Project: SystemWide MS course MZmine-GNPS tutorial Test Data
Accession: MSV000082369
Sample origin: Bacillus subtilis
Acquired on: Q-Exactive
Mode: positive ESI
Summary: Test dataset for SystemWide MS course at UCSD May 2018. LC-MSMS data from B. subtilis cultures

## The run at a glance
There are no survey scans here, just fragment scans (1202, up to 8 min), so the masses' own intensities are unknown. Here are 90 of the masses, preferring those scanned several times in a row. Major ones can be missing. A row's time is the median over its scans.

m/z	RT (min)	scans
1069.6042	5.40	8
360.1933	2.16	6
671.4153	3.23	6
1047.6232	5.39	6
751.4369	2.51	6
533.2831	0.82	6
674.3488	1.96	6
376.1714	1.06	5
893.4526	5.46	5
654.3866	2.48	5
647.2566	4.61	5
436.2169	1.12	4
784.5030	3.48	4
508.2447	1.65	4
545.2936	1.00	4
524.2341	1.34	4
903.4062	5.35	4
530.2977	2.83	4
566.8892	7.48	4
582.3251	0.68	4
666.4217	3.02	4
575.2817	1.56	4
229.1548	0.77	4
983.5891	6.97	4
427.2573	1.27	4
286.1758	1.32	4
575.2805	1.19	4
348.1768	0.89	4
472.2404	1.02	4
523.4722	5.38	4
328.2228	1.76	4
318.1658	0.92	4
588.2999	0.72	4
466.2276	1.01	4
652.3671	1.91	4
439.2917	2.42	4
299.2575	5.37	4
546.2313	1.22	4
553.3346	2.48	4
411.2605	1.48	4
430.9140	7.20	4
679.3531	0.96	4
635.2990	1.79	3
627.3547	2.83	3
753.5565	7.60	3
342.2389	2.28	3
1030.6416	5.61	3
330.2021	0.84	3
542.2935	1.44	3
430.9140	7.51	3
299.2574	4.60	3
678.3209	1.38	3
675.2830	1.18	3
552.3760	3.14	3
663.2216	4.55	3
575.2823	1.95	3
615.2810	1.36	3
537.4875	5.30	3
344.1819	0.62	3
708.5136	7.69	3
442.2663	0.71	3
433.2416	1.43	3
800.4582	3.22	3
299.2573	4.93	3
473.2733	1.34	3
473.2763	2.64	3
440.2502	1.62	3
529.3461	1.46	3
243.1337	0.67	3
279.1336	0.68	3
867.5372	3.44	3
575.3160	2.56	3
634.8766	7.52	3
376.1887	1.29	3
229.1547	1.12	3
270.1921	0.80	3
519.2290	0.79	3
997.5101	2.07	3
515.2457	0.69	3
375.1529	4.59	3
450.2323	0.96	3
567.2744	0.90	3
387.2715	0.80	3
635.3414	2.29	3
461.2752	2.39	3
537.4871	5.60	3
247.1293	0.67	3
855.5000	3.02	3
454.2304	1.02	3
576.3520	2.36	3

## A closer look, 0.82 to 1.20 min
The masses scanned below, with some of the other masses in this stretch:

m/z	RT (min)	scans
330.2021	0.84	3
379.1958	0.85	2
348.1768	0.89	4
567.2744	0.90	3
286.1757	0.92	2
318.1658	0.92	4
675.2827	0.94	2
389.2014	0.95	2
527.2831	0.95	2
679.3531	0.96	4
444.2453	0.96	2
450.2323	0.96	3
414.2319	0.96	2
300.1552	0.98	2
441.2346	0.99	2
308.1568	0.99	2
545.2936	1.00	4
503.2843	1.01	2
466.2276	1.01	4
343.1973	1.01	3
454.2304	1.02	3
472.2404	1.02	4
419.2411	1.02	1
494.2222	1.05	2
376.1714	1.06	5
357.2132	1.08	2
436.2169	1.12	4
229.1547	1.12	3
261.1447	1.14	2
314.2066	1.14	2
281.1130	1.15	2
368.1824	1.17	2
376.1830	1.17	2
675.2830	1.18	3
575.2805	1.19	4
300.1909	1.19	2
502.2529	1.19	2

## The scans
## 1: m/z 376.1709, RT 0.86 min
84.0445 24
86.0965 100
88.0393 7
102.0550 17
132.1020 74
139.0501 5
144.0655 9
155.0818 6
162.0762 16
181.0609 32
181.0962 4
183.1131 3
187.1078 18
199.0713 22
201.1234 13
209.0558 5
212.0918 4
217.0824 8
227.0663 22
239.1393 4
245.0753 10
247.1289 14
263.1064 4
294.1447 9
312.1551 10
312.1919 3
Tentatively Glu-Asp-Ile, CCC(C)C(NC(=O)C(CC(=O)O)NC(=O)C(N)CCC(=O)O)C(=O)O or a related isomer (C15H25N3O8, [M+H]+). Confidence 0.52. Likely class: Polypeptides.
Peak assignments: 312.1551 C14H22N3O5+ (loss of CH2O2 + H2O); 294.1447 C14H20N3O4+; 247.1289 C10H19N2O5+ (loss of C5H7NO3); 227.0663 C9H11N2O5+ (loss of C6H15NO3); 217.0824 C8H13N2O5+ (loss of C7H13NO3); 201.1234 C9H17N2O3+ (loss of C6H9NO5); 199.0713 C8H11N2O4+ (loss of C7H15NO4); 187.1078 C8H15N2O3+ (loss of C7H11NO5); 181.0609 C8H9N2O3+ (loss of C7H17NO5); 162.0762 C6H12NO4+; 155.0818 C7H11N2O2+; 144.0655 C6H10NO3+; 139.0501 C6H7N2O2+; 132.1020 C6H14NO2+; 102.0550 C4H8NO2+; 88.0393 C3H6NO2+; 86.0965 C5H12N+; 84.0445 C4H6NO+
Structure candidates for C15H25N3O8 [M+H]+, most likely first: 28% Glu-Asp-Ile, CCC(C)C(NC(=O)C(CC(=O)O)NC(=O)C(N)CCC(=O)O)C(=O)O; 5% Glu-Asp-Leu, CC(C)CC(NC(=O)C(CC(=O)O)NC(=O)C(N)CCC(=O)O)C(=O)O; 67% something else

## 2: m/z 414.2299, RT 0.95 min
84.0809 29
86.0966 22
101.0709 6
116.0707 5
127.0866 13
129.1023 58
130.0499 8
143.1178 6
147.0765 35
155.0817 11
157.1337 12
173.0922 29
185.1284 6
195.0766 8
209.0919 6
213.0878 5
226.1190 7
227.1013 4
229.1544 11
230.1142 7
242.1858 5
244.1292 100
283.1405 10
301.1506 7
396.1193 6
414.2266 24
Fragments with one fitting formula: 173.0922 C7H13N2O3+, 157.1337 C8H17N2O+, 155.0817 C7H11N2O2+, 147.0765 C5H11N2O3+, 143.1178 C7H15N2O+, 130.0499 C5H8NO3+, 129.1023 C6H13N2O+, 127.0866 C6H11N2O+, 101.0709 C4H9N2O+, 86.0966 C5H12N+, 84.0809 C5H10N+. Often a marker: 86.0966 (leucine or isoleucine immonium), 84.0809 (lysine or pipecolate immonium); isomers are possible. No formula scored well. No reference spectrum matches.

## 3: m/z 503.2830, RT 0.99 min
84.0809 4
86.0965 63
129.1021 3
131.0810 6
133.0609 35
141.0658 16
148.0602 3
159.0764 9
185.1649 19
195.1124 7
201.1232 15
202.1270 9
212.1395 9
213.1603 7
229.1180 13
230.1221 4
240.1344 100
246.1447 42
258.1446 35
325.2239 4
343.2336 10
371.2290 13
Ion C21H39N6O8+, likely [M+H]+ of C21H38N6O8; structure open. Confidence 0.83.
Peak assignments: 371.2290 C17H31N4O5+ (loss of C4H8N2O3); 343.2336 C16H31N4O4+ (loss of C5H8N2O4); 325.2239 C16H29N4O3+ (loss of C5H10N2O5); 258.1446 C11H20N3O4+; 246.1447 C10H20N3O4+; 240.1344 C11H18N3O3+; 229.1180 C10H17N2O4+; 213.1603 C11H21N2O2+; 212.1395 C10H18N3O2+; 201.1232 C9H17N2O3+; 195.1124 C10H15N2O2+; 185.1649 C10H21N2O+; 159.0764 C6H11N2O3+; 141.0658 C6H9N2O2+; 133.0609 C4H9N2O3+; 131.0810 C5H11N2O2+; 86.0965 C5H12N+

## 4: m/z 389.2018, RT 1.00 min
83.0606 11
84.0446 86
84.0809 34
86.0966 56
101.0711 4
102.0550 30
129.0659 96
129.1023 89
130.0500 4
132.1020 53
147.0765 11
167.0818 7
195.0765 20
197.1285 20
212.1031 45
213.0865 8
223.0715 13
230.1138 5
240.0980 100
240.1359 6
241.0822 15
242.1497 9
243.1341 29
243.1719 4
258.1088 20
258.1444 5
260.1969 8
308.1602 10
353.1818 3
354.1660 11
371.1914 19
Mass differences fit H2O to 371.1914, H2O + NH3 to 354.1660. Fragments with one fitting formula: 167.0818 C8H11N2O2+, 147.0765 C5H11N2O3+, 132.1020 C6H14NO2+, 129.1023 C6H13N2O+, 129.0659 C5H9N2O2+, 102.0550 C4H8NO2+, 86.0966 C5H12N+, 84.0809 C5H10N+, 84.0446 C4H6NO+, 83.0606 C4H7N2+. Often a marker: 86.0966 (leucine or isoleucine immonium), 84.0809 (lysine or pipecolate immonium), 84.0446 (glutamate or glutamine fragment); isomers are possible. Candidate ion formulas, none certain: C16H29N4O7+, score 0.24. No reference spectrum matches.

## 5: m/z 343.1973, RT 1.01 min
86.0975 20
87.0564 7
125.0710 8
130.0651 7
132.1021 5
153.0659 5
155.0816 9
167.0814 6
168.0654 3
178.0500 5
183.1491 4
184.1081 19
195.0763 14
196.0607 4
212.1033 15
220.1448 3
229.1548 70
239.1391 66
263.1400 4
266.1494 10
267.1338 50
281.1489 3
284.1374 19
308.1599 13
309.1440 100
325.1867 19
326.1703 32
Ion formula probably C15H27N4O5+. Confidence 0.77.
Peak assignments: 326.1703 C15H24N3O5+ (loss of NH3); 325.1867 C15H25N4O4+ (loss of H2O); 308.1599 C15H22N3O4+ (loss of H2O + NH3); 284.1374 C13H20N2O5+•; 267.1338 C13H19N2O4+ (loss of C2H8N2O); 266.1494 C13H20N3O3+ (loss of C2H7NO2); 263.1400 C14H19N2O3+; 239.1391 C12H19N2O3+ (loss of C3H8N2O2); 229.1548 C11H21N2O3+ (loss of C4H6N2O2); 212.1033 C9H14N3O3+ (loss of C6H13NO2); 195.0763 C9H11N2O3+ (loss of C6H16N2O2); 184.1081 C8H14N3O2+ (loss of C7H13NO3); 178.0500 C9H8NO3+; 167.0814 C8H11N2O2+ (loss of C7H16N2O3); 155.0816 C7H11N2O2+ (loss of C8H16N2O3); 153.0659 C7H9N2O2+ (loss of C8H18N2O3); 132.1021 C6H14NO2+; 130.0651 C9H8N+; 125.0710 C6H9N2O+

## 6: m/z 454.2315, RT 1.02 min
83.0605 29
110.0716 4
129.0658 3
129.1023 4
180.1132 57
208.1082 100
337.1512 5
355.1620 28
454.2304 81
Ion formula probably C20H32N5O7+. Confidence 0.69.
Peak assignments: 454.2304 C20H32N5O7+ (precursor); 355.1620 C15H23N4O6+ (loss of C5H9NO); 337.1512 C15H21N4O5+ (loss of C5H11NO2); 208.1082 C10H14N3O2+; 180.1132 C9H14N3O+; 129.1023 C6H13N2O+; 83.0605 C4H7N2+

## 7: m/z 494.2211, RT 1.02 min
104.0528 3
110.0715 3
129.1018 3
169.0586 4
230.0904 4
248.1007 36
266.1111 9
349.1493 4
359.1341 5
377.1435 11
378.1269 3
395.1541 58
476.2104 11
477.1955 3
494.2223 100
Ion C20H33N5NaO8+, likely [M+Na]+ of C20H33N5O8; structure open. Confidence 0.82.
Peak assignments: 494.2223 C20H33N5NaO8+ (precursor); 477.1955 C20H30N4NaO8+ (loss of NH3); 476.2104 C20H31N5NaO7+ (loss of H2O); 395.1541 C15H24N4NaO7+ (loss of C5H9NO); 378.1269 C15H21N3NaO7+ (loss of C5H12N2O); 377.1435 C15H22N4NaO6+ (loss of C5H11NO2); 349.1493 C14H22N4NaO5+ (loss of C6H11NO3); 266.1111 C10H17N3NaO4+; 248.1007 C10H15N3NaO3+; 230.0904 C10H13N3NaO2+; 169.0586 C5H10N2NaO3+; 129.1018 C6H13N2O+; 110.0715 C5H8N3+

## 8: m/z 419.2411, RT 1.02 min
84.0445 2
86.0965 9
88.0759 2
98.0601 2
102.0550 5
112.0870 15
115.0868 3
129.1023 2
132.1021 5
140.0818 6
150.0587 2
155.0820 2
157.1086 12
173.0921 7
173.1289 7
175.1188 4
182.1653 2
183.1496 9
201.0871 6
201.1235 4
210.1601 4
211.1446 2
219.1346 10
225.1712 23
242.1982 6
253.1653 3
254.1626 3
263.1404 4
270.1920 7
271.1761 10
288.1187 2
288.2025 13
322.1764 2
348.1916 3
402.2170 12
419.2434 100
Fragments with one fitting formula: 173.1289 C8H17N2O2+, 173.0921 C7H13N2O3+, 157.1086 C6H13N4O+, 155.0820 C7H11N2O2+, 140.0818 C6H10N3O+, 132.1021 C6H14NO2+, 129.1023 C6H13N2O+, 115.0868 C5H11N2O+, 112.0870 C5H10N3+, 102.0550 C4H8NO2+, 98.0601 C5H8NO+, 88.0759 C4H10NO+, 86.0965 C5H12N+, 84.0445 C4H6NO+. Often a marker: 86.0965 (leucine or isoleucine immonium); isomers are possible. No formula scored well. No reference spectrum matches.

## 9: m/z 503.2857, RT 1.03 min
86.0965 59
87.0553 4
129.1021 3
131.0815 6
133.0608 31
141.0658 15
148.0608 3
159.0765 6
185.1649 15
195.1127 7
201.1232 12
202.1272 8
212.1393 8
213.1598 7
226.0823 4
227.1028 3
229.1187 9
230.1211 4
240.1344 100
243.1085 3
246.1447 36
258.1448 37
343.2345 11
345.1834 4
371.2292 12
Fragments with one fitting formula: 159.0765 C6H11N2O3+, 141.0658 C6H9N2O2+, 131.0815 C5H11N2O2+, 86.0965 C5H12N+. Often a marker: 86.0965 (leucine or isoleucine immonium); isomers are possible. No formula scored well. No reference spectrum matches.

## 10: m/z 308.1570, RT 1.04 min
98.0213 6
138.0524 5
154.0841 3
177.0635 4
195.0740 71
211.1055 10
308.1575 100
Ion C13H23N3NaO4+, likely [M+Na]+ of C13H23N3O4; structure open. Confidence 0.87.
Peak assignments: 308.1575 C13H23N3NaO4+ (precursor); 211.1055 C8H16N2NaO3+ (loss of C5H7NO); 195.0740 C7H12N2NaO3+ (loss of C6H11NO); 177.0635 C7H10N2NaO2+ (loss of C6H13NO2); 154.0841 C6H13NNaO2+ (loss of C7H10N2O2); 138.0524 C5H9NNaO2+ (loss of C8H14N2O2); 98.0213 C2H5NNaO2+

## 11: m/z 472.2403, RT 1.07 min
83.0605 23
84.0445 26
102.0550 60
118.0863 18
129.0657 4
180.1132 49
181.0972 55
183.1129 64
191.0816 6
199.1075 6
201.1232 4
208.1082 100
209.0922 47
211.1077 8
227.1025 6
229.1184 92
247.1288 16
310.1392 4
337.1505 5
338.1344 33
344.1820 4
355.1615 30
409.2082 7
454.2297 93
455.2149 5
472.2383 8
Comes out with scan 7, and together they fit one molecule, C20H33N5O8, as [M+Na]+ there and [M+H]+ here. So this ion is probably C20H34N5O8+.
Peak assignments: 472.2383 C20H34N5O8+ (precursor); 455.2149 C20H31N4O8+ (loss of NH3); 454.2297 C20H32N5O7+ (loss of H2O); 409.2082 C19H29N4O6+ (loss of CH5NO2); 355.1615 C15H23N4O6+ (loss of C5H11NO2); 344.1820 C15H26N3O6+ (loss of C5H8N2O2); 338.1344 C15H20N3O6+ (loss of C5H14N2O2); 337.1505 C15H21N4O5+ (loss of C5H13NO3); 247.1288 C10H19N2O5+; 229.1184 C10H17N2O4+; 227.1025 C10H15N2O4+; 211.1077 C10H15N2O3+; 209.0922 C10H13N2O3+; 208.1082 C10H14N3O2+; 201.1232 C9H17N2O3+; 199.1075 C9H15N2O3+; 191.0816 C10H11N2O2+; 183.1129 C9H15N2O2+; 181.0972 C9H13N2O2+; 180.1132 C9H14N3O+; 118.0863 C5H12NO2+; 102.0550 C4H8NO2+; 84.0445 C4H6NO+; 83.0605 C4H7N2+
Structure candidates for C20H33N5O8 [M+H]+, most likely first: 13% CC(C)C(NC(=O)C(CCC(=O)O)NC(=O)C1CCCN1C(=O)C(N)CCC(N)=O)C(=O)O (in silico); 3% CC(C)C(NC(=O)C(CCC(=O)O)NC(=O)C(CCC(N)=O)NC(=O)C1CCCN1)C(=O)O (in silico); 84% something else

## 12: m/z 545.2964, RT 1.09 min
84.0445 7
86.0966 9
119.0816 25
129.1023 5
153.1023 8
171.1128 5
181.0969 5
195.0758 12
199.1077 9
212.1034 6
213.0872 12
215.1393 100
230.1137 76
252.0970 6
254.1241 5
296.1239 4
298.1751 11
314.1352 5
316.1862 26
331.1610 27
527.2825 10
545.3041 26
Fragments with one fitting formula: 171.1128 C8H15N2O2+, 153.1023 C8H13N2O+, 119.0816 C4H11N2O2+, 86.0966 C5H12N+, 84.0445 C4H6NO+. Candidate ion formulas, none certain: C28H41N4O7+, score 0.45. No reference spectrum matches.

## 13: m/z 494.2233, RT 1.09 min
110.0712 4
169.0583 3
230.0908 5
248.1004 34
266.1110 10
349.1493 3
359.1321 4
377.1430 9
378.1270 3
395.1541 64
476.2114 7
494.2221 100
Ion C20H33N5NaO8+, likely [M+Na]+ of C20H33N5O8; structure open. Confidence 0.82.
Peak assignments: 494.2221 C20H33N5NaO8+ (precursor); 476.2114 C20H31N5NaO7+ (loss of H2O); 395.1541 C15H24N4NaO7+ (loss of C5H9NO); 378.1270 C15H21N3NaO7+ (loss of C5H12N2O); 377.1430 C15H22N4NaO6+ (loss of C5H11NO2); 359.1321 C15H20N4NaO5+ (loss of C5H13NO3); 349.1493 C14H22N4NaO5+ (loss of C6H11NO3); 266.1110 C10H17N3NaO4+; 248.1004 C10H15N3NaO3+; 230.0908 C10H13N3NaO2+; 169.0583 C5H10N2NaO3+; 110.0712 C5H8N3+

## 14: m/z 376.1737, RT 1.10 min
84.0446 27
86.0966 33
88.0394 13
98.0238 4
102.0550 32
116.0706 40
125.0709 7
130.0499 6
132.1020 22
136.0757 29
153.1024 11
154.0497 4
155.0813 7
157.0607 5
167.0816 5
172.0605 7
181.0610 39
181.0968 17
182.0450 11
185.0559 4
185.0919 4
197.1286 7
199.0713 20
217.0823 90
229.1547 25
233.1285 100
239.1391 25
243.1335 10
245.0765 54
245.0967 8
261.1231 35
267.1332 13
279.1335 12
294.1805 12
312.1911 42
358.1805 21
Fragments with one fitting formula: 172.0605 C7H10NO4+, 155.0813 C7H11N2O2+, 153.1024 C8H13N2O+, 136.0757 C8H10NO+, 132.1020 C6H14NO2+, 130.0499 C5H8NO3+, 125.0709 C6H9N2O+, 116.0706 C5H10NO2+, 102.0550 C4H8NO2+, 88.0394 C3H6NO2+, 86.0966 C5H12N+, 84.0446 C4H6NO+. Often a marker: 136.0757 (tyrosine immonium), 86.0966 (leucine or isoleucine immonium), 84.0446 (glutamate or glutamine fragment); isomers are possible. No formula scored well. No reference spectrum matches.

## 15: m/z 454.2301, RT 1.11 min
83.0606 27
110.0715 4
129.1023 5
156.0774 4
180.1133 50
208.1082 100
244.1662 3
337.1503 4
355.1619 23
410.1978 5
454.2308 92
Ion formula probably C20H32N5O7+. Confidence 0.69.
Peak assignments: 454.2308 C20H32N5O7+ (precursor); 355.1619 C15H23N4O6+ (loss of C5H9NO); 337.1503 C15H21N4O5+ (loss of C5H11NO2); 208.1082 C10H14N3O2+; 180.1133 C9H14N3O+; 156.0774 C6H10N3O2+; 129.1023 C6H13N2O+; 83.0606 C4H7N2+

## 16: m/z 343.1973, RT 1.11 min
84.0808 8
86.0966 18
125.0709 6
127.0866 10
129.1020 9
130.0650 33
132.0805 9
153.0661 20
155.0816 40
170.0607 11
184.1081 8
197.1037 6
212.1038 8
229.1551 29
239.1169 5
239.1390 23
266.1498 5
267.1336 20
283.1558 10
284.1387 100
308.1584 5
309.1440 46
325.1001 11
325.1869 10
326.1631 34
Mass differences fit H2O to 325.1869. Fragments with one fitting formula: 155.0816 C7H11N2O2+, 153.0661 C7H9N2O2+, 132.0805 C9H10N+, 130.0650 C9H8N+, 129.1020 C6H13N2O+, 127.0866 C6H11N2O+, 125.0709 C6H9N2O+, 86.0966 C5H12N+, 84.0808 C5H10N+. Often a marker: 130.0650 (indole methylene), 86.0966 (leucine or isoleucine immonium); isomers are possible. No formula scored well. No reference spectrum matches.

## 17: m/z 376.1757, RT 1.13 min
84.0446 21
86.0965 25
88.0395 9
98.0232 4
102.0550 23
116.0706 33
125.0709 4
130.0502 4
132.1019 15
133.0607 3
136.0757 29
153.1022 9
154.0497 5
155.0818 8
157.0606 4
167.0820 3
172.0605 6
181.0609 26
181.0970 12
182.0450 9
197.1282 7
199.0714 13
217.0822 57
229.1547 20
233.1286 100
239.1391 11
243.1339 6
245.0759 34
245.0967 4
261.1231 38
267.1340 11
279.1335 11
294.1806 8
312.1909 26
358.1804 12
Fragments with one fitting formula: 172.0605 C7H10NO4+, 155.0818 C7H11N2O2+, 153.1022 C8H13N2O+, 136.0757 C8H10NO+, 132.1019 C6H14NO2+, 116.0706 C5H10NO2+, 102.0550 C4H8NO2+, 88.0395 C3H6NO2+, 86.0965 C5H12N+, 84.0446 C4H6NO+. Often a marker: 136.0757 (tyrosine immonium), 86.0965 (leucine or isoleucine immonium), 84.0446 (glutamate or glutamine fragment); isomers are possible. No formula scored well. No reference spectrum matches.

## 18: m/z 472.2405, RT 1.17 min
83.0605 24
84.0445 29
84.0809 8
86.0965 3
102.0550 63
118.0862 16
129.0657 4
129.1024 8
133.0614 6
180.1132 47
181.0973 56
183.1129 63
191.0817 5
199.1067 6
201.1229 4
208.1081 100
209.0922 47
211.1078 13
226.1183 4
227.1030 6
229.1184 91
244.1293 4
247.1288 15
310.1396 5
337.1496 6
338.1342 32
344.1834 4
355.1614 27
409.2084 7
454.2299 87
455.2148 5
Appears at about the same time as scan 7, and the two masses fit one molecule, C20H33N5O8, as [M+Na]+ there and [M+H]+ here. That would make the ion C20H34N5O8+.
Peak assignments: 455.2148 C20H31N4O8+ (loss of NH3); 454.2299 C20H32N5O7+ (loss of H2O); 409.2084 C19H29N4O6+ (loss of CH5NO2); 355.1614 C15H23N4O6+ (loss of C5H11NO2); 338.1342 C15H20N3O6+ (loss of C5H14N2O2); 337.1496 C15H21N4O5+ (loss of C5H13NO3); 310.1396 C14H20N3O5+ (loss of C6H14N2O3); 247.1288 C10H19N2O5+; 229.1184 C10H17N2O4+; 227.1030 C10H15N2O4+; 211.1078 C10H15N2O3+; 209.0922 C10H13N2O3+; 208.1081 C10H14N3O2+; 201.1229 C9H17N2O3+; 191.0817 C10H11N2O2+; 183.1129 C9H15N2O2+; 181.0973 C9H13N2O2+; 180.1132 C9H14N3O+; 133.0614 C4H9N2O3+; 129.1024 C6H13N2O+; 118.0862 C5H12NO2+; 102.0550 C4H8NO2+; 84.0809 C5H10N+; 84.0445 C4H6NO+; 83.0605 C4H7N2+
Structure candidates for C20H33N5O8 [M+H]+, most likely first: 13% CC(C)C(NC(=O)C(CCC(=O)O)NC(=O)C1CCCN1C(=O)C(N)CCC(N)=O)C(=O)O (in silico); 3% CC(C)C(NC(=O)C(CCC(=O)O)NC(=O)C(CCC(N)=O)NC(=O)C1CCCN1)C(=O)O (in silico); 84% something else

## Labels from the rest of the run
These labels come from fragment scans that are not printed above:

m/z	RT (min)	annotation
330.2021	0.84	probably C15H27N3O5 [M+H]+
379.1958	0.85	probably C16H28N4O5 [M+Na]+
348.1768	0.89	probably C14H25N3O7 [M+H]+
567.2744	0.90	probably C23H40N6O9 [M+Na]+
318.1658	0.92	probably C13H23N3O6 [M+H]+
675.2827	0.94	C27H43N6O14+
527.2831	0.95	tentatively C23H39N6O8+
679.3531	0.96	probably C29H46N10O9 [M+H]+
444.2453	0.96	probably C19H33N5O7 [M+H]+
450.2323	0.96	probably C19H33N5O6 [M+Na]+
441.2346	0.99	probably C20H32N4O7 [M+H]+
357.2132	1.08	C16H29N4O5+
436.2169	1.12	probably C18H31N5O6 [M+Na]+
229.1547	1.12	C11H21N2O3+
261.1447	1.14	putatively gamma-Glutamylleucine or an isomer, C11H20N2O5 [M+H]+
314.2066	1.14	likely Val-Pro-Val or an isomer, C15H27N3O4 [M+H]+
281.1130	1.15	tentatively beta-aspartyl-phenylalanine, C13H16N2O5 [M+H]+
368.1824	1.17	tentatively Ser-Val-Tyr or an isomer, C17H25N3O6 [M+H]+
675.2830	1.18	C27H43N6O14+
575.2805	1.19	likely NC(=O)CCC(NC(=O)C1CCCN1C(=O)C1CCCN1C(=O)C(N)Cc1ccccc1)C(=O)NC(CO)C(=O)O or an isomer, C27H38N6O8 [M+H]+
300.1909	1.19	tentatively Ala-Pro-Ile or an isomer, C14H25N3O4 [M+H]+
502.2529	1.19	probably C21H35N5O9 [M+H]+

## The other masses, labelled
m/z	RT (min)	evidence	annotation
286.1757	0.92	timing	probably [M+H]+ of the molecule that gives 308.1568 (C13H23N3O4)
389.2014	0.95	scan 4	unlabelled
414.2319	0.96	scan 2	unlabelled
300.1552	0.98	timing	probably [M+H-H2O]+ of the molecule that gives 318.1658 (C13H23N3O6)
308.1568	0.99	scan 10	probably C13H23N3O4 [M+Na]+
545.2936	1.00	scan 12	unlabelled
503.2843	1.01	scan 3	probably C21H38N6O8 [M+H]+
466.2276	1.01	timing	probably [M+Na]+ of the molecule that gives 444.2453 (C19H33N5O7)
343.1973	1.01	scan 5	tentatively C15H27N4O5+
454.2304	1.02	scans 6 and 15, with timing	probably [M+H-H2O]+ of the molecule that gives 472.2404 (C20H33N5O8)
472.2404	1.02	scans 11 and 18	probably C20H33N5O8 [M+H]+
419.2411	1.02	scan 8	unlabelled
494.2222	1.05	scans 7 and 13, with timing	probably [M+Na]+ of the molecule that gives 472.2404 (C20H33N5O8)
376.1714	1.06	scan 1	tentatively Glu-Asp-Ile or an isomer, C15H25N3O8 [M+H]+
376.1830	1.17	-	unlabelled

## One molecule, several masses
- At 0.92 min, 2 masses probably come from one molecule, C13H23N3O6: 318.1658 [M+H]+ and 300.1552 [M+H-H2O]+.
- At 0.96 min, 2 masses probably come from one molecule, C19H33N5O7: 444.2453 [M+H]+ and 466.2276 [M+Na]+.
- At 0.99 min, 2 masses probably come from one molecule, C13H23N3O4: 308.1568 [M+Na]+ and 286.1757 [M+H]+.
- At 1.02 min, 3 masses probably come from one molecule, C20H33N5O8: 472.2404 [M+H]+, 494.2222 [M+Na]+ and 454.2304 [M+H-H2O]+.